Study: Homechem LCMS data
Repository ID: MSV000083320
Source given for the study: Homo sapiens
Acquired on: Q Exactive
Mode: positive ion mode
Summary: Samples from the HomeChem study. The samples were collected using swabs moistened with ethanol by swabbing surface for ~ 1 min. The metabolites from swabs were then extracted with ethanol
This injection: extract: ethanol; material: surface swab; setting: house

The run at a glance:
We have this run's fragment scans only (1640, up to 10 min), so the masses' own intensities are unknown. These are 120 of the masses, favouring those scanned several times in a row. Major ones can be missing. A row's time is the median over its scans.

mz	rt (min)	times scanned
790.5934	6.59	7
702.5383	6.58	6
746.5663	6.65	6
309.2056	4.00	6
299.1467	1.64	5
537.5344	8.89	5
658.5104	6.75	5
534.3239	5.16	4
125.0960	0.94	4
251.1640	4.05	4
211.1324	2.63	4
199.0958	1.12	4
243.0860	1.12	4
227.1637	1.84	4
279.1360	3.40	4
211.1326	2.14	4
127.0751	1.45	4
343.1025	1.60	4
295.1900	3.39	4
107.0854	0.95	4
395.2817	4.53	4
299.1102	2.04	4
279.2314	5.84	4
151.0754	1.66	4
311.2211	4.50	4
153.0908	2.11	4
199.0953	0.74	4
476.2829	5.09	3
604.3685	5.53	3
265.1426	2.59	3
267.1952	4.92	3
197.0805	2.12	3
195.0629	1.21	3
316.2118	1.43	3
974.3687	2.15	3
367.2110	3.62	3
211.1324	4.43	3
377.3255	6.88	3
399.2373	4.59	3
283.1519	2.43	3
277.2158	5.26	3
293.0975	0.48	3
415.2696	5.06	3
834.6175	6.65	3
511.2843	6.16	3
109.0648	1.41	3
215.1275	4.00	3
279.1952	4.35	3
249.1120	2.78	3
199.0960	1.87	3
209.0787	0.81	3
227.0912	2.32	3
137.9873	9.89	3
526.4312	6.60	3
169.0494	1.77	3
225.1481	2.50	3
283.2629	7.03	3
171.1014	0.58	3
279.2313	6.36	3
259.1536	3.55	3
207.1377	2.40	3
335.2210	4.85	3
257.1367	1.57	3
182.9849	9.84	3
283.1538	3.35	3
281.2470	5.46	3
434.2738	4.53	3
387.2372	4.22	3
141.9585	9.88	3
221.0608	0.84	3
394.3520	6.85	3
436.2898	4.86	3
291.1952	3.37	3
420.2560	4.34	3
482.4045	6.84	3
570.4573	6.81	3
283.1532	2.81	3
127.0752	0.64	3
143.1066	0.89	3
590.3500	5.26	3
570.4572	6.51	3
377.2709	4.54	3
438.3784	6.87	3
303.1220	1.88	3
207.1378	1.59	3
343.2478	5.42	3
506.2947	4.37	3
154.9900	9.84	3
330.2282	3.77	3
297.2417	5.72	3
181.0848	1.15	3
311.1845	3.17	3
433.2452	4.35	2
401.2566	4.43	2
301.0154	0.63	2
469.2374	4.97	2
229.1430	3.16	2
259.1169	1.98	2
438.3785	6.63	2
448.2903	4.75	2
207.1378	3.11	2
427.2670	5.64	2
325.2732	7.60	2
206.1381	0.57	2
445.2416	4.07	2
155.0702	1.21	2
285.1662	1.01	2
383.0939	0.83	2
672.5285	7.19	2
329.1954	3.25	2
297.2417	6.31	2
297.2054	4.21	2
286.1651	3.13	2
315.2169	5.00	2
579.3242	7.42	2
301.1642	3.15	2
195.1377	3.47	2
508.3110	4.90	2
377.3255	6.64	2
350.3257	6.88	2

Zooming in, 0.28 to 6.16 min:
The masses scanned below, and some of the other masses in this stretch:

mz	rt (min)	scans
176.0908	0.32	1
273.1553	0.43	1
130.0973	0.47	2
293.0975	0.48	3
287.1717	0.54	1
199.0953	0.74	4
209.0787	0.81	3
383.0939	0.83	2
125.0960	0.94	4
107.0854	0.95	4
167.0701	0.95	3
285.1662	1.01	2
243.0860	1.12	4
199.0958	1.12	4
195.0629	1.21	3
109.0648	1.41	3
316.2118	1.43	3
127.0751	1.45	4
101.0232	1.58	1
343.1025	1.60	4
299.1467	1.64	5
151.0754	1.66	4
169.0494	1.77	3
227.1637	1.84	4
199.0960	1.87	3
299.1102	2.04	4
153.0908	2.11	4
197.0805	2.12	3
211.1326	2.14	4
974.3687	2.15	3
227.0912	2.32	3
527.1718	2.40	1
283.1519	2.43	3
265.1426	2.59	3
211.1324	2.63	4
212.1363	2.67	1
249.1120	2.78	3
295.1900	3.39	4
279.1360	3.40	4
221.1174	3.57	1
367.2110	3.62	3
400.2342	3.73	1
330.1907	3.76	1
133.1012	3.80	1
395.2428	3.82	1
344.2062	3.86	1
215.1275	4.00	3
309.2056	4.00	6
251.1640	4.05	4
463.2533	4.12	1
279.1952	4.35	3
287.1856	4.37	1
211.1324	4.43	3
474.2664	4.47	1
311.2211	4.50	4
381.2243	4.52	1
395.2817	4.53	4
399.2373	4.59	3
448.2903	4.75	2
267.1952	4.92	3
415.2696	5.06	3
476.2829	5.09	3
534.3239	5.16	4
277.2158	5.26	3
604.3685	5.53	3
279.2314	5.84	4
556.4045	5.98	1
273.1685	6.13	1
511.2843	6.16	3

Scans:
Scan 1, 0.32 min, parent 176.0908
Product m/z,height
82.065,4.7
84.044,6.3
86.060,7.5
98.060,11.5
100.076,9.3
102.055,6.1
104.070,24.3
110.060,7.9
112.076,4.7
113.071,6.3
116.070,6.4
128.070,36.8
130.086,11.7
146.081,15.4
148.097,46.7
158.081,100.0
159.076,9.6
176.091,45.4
Best ion formula, uncertain: C7H14NO4+.

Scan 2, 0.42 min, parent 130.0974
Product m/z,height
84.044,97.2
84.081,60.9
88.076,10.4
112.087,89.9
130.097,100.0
The ion is C5H12N3O+.
Structure candidates for C5H11N3O [M+H]+, most likely first:
- 2-hydroxypyrrolidine-1-carboximidamide, N=C(N)N1CCCC1O: 6%
- 4-guanidinobutanal, N=C(N)NCCCC=O: 5%
- other: 89%

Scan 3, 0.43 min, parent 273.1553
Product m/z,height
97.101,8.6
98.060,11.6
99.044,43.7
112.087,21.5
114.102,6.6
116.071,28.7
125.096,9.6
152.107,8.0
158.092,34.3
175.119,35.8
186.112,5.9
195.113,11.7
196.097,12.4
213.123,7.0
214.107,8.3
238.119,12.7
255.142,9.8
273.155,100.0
C11H21N4O4+; most likely C11H20N4O4 as [M+H]+. No structure assigned. Likely class: Carboxylic acids and derivatives.

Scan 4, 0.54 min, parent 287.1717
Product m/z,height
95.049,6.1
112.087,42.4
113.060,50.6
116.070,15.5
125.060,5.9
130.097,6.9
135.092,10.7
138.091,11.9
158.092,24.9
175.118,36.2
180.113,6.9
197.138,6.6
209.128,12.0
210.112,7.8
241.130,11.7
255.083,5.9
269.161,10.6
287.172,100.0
C12H23N4O4+; most likely C12H22N4O4 as [M+H]+. No structure assigned.

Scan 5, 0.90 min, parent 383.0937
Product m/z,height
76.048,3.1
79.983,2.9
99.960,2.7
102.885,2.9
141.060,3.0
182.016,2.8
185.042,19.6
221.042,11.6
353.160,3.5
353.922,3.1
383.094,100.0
Assigned ions: 221.042 C9H10NaO5+, 185.042 C6H10NaO5+. The ion is C15H20NaO10+.
Structure candidates for C15H20O10 [M+Na]+, most likely first:
- Benzoic acid + 1O, 2MeO, O-Hex, COc1cc(C(=O)OC2OC(CO)C(O)C(O)C2O)cc(OC)c1O: 12%
- Glucosyringic acid, COc1cc(C(=O)O)cc(OC)c1OC1OC(CO)C(O)C(O)C1O: 7%
- COc1cc(C(=O)O)cc(CO)c1OC1OC(CO)C(O)C(O)C1O: 6%
- COc1cc(C(=O)OC2OC(CO)C(O)C(O)C2O)cc(O)c1OC: 5%
- other: 70%

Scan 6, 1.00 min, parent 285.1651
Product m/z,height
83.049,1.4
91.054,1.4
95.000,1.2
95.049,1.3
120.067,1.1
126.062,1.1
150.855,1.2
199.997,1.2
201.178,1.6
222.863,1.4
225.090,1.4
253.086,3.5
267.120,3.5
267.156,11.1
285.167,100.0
Assigned ions: 267.156 C13H24NaO4+, 95.049 C6H7O+, 91.054 C7H7+, 83.049 C5H7O+. Best ion formula, uncertain: C13H26NaO5+.

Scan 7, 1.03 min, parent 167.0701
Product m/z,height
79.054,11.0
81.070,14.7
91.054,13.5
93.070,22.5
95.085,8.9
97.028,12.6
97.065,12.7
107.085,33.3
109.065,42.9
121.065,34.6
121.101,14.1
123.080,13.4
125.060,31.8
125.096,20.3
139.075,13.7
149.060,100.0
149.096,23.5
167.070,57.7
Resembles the [M+H-H2O]+ spectrum of 3,4-dihydroxyphenylglycol (OCC(O)c1ccc(O)c(O)c1, m/z 153.0546); the precursor differs by +CH2. 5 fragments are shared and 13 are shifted. Ion formula C9H11O3+. The formula is firmer than the structure.

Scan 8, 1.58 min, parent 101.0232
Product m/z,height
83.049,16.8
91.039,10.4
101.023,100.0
Best ion formula, uncertain: C4H5O3+. This scan alone may not settle the call.

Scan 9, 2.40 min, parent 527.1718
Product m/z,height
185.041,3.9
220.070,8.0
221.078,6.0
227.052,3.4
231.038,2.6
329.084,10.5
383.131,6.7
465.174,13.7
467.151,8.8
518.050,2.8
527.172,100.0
C22H32NaO13+; most likely C22H32O13 as [M+Na]+. No structure assigned. Likely class: Saccharolipids.
Structure candidates for C22H32O13 [M+Na]+, most likely first:
- COc1cc(CCO)cc(OC)c1OC1OC(COC(=O)CC(C)(O)CC(=O)O)C(O)C(O)C1O (in silico): 10%
- COc1cc(CC(O)CO)ccc1OC1OC(COC(=O)CC(C)(O)CC(=O)O)C(O)C(O)C1O (in silico): 4%
- other: 86%

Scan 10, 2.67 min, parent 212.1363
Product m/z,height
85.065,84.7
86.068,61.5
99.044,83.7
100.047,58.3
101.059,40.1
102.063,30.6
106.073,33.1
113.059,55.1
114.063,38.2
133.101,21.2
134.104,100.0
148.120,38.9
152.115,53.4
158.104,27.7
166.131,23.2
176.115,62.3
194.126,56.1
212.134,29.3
The ion is C12H19O3+. The selected precursor is its M+1 isotope peak.

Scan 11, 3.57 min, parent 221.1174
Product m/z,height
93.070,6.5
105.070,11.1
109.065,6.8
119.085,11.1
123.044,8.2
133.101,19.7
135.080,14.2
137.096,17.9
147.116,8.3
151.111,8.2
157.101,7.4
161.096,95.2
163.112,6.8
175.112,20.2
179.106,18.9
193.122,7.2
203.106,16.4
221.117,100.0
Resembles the [M+H]+ spectrum of Eremofortin B (CC(C)=C1CC2(C)C(=CC1=O)C1OC1C(O)C2C, m/z 249.1485); the precursor differs by -C2H4. (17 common, 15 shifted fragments) Formula C13H16O3, [M+H]+. Treat the relationship as a lead only.

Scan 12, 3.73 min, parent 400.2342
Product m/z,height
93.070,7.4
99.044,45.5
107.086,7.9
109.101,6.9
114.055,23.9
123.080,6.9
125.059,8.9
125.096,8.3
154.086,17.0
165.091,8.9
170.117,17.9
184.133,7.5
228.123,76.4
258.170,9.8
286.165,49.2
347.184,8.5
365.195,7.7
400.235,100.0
Ranked ion formulas (unconfirmed): C20H34NO7+ 0.38. Small ions: 154.086 C8H12NO2+, 114.055 C5H8NO2+, 107.086 C8H11+, 99.044 C5H7O2+, 93.070 C7H9+.

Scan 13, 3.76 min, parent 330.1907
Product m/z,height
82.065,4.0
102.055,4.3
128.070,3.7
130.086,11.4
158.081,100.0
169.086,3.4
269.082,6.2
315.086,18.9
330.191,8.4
Best ion formula, uncertain: C16H28NO6+.

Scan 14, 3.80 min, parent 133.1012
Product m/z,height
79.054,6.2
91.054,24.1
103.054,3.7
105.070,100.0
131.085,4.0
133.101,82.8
The ion is C10H13+.

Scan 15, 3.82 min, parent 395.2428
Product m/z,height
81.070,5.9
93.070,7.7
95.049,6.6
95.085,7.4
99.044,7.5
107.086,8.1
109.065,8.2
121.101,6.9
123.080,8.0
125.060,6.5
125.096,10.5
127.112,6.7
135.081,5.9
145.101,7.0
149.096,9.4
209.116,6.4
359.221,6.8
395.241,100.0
Peaks explained: 149.096 C10H13O+, 109.065 C7H9O+, 107.086 C8H11+, 93.070 C7H9+. Best ion formula, uncertain: C22H35O6+.

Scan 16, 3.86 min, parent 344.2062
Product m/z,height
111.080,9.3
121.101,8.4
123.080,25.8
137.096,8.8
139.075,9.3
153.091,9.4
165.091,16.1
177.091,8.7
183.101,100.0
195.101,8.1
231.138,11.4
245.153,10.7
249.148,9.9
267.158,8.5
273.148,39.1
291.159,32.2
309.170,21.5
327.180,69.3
C17H30NO6+; most likely C17H26O6 as [M+NH4]+. No structure assigned.

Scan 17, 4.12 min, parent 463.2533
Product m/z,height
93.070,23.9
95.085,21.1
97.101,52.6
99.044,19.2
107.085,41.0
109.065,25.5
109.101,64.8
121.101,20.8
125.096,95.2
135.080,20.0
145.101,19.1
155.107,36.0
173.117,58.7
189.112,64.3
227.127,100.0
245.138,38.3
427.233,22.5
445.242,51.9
Best ion formula, uncertain: C22H39O10+. This ion alone may not settle the call.

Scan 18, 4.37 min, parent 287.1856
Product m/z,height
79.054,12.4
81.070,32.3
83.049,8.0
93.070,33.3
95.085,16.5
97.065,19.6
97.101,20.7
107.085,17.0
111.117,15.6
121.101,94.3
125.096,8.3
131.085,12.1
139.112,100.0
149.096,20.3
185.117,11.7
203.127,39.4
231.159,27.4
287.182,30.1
Assigned ions: 203.127 C10H19O4+, 139.112 C9H15O+. Level 3: related to the [M+H]+ ion of 10-Methoxy-10-oxodecanoic acid, COC(=O)CCCCCCCCC(=O)O, with +C4H6O (+70.0419 Da). 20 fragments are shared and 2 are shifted. So [M+H]+ of C15H26O5. The scaffold is a hypothesis.

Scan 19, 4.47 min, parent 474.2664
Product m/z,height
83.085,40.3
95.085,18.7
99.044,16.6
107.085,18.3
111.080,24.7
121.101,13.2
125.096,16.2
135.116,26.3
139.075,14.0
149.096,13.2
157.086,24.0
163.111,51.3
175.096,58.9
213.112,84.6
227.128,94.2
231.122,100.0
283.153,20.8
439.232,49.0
Small ions: 157.086 C8H13O3+, 135.116 C10H15+, 111.080 C7H11O+, 95.085 C7H11+, 83.085 C6H11+.

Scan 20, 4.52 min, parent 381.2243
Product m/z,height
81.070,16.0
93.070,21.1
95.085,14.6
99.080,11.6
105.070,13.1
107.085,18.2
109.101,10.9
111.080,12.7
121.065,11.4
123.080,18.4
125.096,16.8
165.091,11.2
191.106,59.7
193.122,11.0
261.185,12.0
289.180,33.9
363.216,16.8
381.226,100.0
Ranked ion formulas (unconfirmed): C19H34NaO6+ 0.23. Small ions: 107.085 C8H11+, 105.070 C8H9+, 95.085 C7H11+, 93.070 C7H9+, 81.070 C6H9+.

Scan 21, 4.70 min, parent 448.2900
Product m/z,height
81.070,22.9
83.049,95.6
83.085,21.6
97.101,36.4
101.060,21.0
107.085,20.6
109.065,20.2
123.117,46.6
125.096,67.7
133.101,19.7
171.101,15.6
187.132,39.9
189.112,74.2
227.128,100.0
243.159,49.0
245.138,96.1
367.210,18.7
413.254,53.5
Assigned ions: 245.138 C12H21O5+, 227.128 C12H19O4+, 189.112 C9H17O4+, 83.049 C5H7O+. C22H42NO8+; most likely C22H38O8 as [M+NH4]+. No structure assigned.

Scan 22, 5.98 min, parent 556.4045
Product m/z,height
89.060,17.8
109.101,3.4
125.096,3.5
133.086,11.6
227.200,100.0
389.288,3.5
C27H58NO10+; most likely C27H54O10 as [M+NH4]+. No structure assigned. Likely class: Glycerolipids. This scan alone may not settle the call.
Structure candidates for C27H54O10 [M+NH4]+, most likely first:
- CCCCCCCCCCCC(=O)OCCOCC(O)COCCOCCOCCOCCOCCO (in silico): 7%
- CCCCCCCCCCCC(=O)OCCOCCOCC(O)COCCOCCOCCOCCO (in silico): 6%
- other: 87%

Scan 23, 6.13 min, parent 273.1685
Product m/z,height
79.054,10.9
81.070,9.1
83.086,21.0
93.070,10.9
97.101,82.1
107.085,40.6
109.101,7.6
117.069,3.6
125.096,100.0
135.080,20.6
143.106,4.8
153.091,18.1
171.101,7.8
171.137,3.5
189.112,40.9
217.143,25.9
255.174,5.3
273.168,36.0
Fragments: 189.112 C9H17O4+, 97.101 C7H13+. C14H25O5+; most likely C14H24O5 as [M+H]+. No structure assigned.

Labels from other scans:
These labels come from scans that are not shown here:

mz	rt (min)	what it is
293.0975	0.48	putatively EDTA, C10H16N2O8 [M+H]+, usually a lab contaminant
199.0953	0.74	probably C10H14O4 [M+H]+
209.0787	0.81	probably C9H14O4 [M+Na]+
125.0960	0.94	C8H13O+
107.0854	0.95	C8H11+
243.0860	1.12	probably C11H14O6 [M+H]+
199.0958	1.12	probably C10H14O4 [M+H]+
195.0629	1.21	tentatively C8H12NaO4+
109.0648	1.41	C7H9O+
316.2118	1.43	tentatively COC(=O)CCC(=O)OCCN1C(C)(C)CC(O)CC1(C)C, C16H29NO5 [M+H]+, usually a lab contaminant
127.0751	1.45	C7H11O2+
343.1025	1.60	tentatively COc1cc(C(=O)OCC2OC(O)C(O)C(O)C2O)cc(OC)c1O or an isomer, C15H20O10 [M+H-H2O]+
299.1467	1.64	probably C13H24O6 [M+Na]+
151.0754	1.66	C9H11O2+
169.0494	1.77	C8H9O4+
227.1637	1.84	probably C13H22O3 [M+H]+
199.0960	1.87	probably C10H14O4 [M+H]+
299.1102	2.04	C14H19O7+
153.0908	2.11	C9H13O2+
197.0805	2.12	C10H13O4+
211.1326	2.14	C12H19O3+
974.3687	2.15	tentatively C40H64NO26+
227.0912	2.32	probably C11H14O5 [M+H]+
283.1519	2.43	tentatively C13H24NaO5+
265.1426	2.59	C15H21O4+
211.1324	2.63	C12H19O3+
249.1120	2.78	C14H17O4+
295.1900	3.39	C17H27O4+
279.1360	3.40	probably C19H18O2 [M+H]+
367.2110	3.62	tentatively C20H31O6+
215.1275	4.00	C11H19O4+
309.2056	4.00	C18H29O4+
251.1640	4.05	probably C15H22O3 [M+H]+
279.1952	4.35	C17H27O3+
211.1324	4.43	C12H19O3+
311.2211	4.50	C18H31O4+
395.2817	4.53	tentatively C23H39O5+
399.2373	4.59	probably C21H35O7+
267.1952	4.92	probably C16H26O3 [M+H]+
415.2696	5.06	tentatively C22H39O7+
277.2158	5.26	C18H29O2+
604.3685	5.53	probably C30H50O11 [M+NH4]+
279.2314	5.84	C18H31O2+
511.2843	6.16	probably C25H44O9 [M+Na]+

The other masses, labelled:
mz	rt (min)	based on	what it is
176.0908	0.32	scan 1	tentatively C7H14NO4+
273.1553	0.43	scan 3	probably C11H20N4O4 [M+H]+
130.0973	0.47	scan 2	C5H12N3O+
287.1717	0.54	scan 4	probably C12H22N4O4 [M+H]+
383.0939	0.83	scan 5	C15H20NaO10+
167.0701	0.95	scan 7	C9H11O3+
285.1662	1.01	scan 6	tentatively C13H26NaO5+
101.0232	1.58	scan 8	tentatively C4H5O3+
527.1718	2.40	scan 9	probably C22H32O13 [M+Na]+
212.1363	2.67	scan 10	perhaps an isotope peak of C12H19O3+
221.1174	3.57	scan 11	probably C13H16O3 [M+H]+
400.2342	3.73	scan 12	unassigned
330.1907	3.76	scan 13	tentatively C16H28NO6+
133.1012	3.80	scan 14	C10H13+
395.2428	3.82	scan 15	tentatively C22H35O6+
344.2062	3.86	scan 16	probably C17H26O6 [M+NH4]+
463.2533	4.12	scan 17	tentatively C22H39O10+
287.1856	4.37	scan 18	probably C15H26O5 [M+H]+
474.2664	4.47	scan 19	unassigned
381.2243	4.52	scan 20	unassigned
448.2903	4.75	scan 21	probably C22H38O8 [M+NH4]+
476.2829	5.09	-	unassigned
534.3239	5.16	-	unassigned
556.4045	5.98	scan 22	probably C27H54O10 [M+NH4]+
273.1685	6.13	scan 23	probably C14H24O5 [M+H]+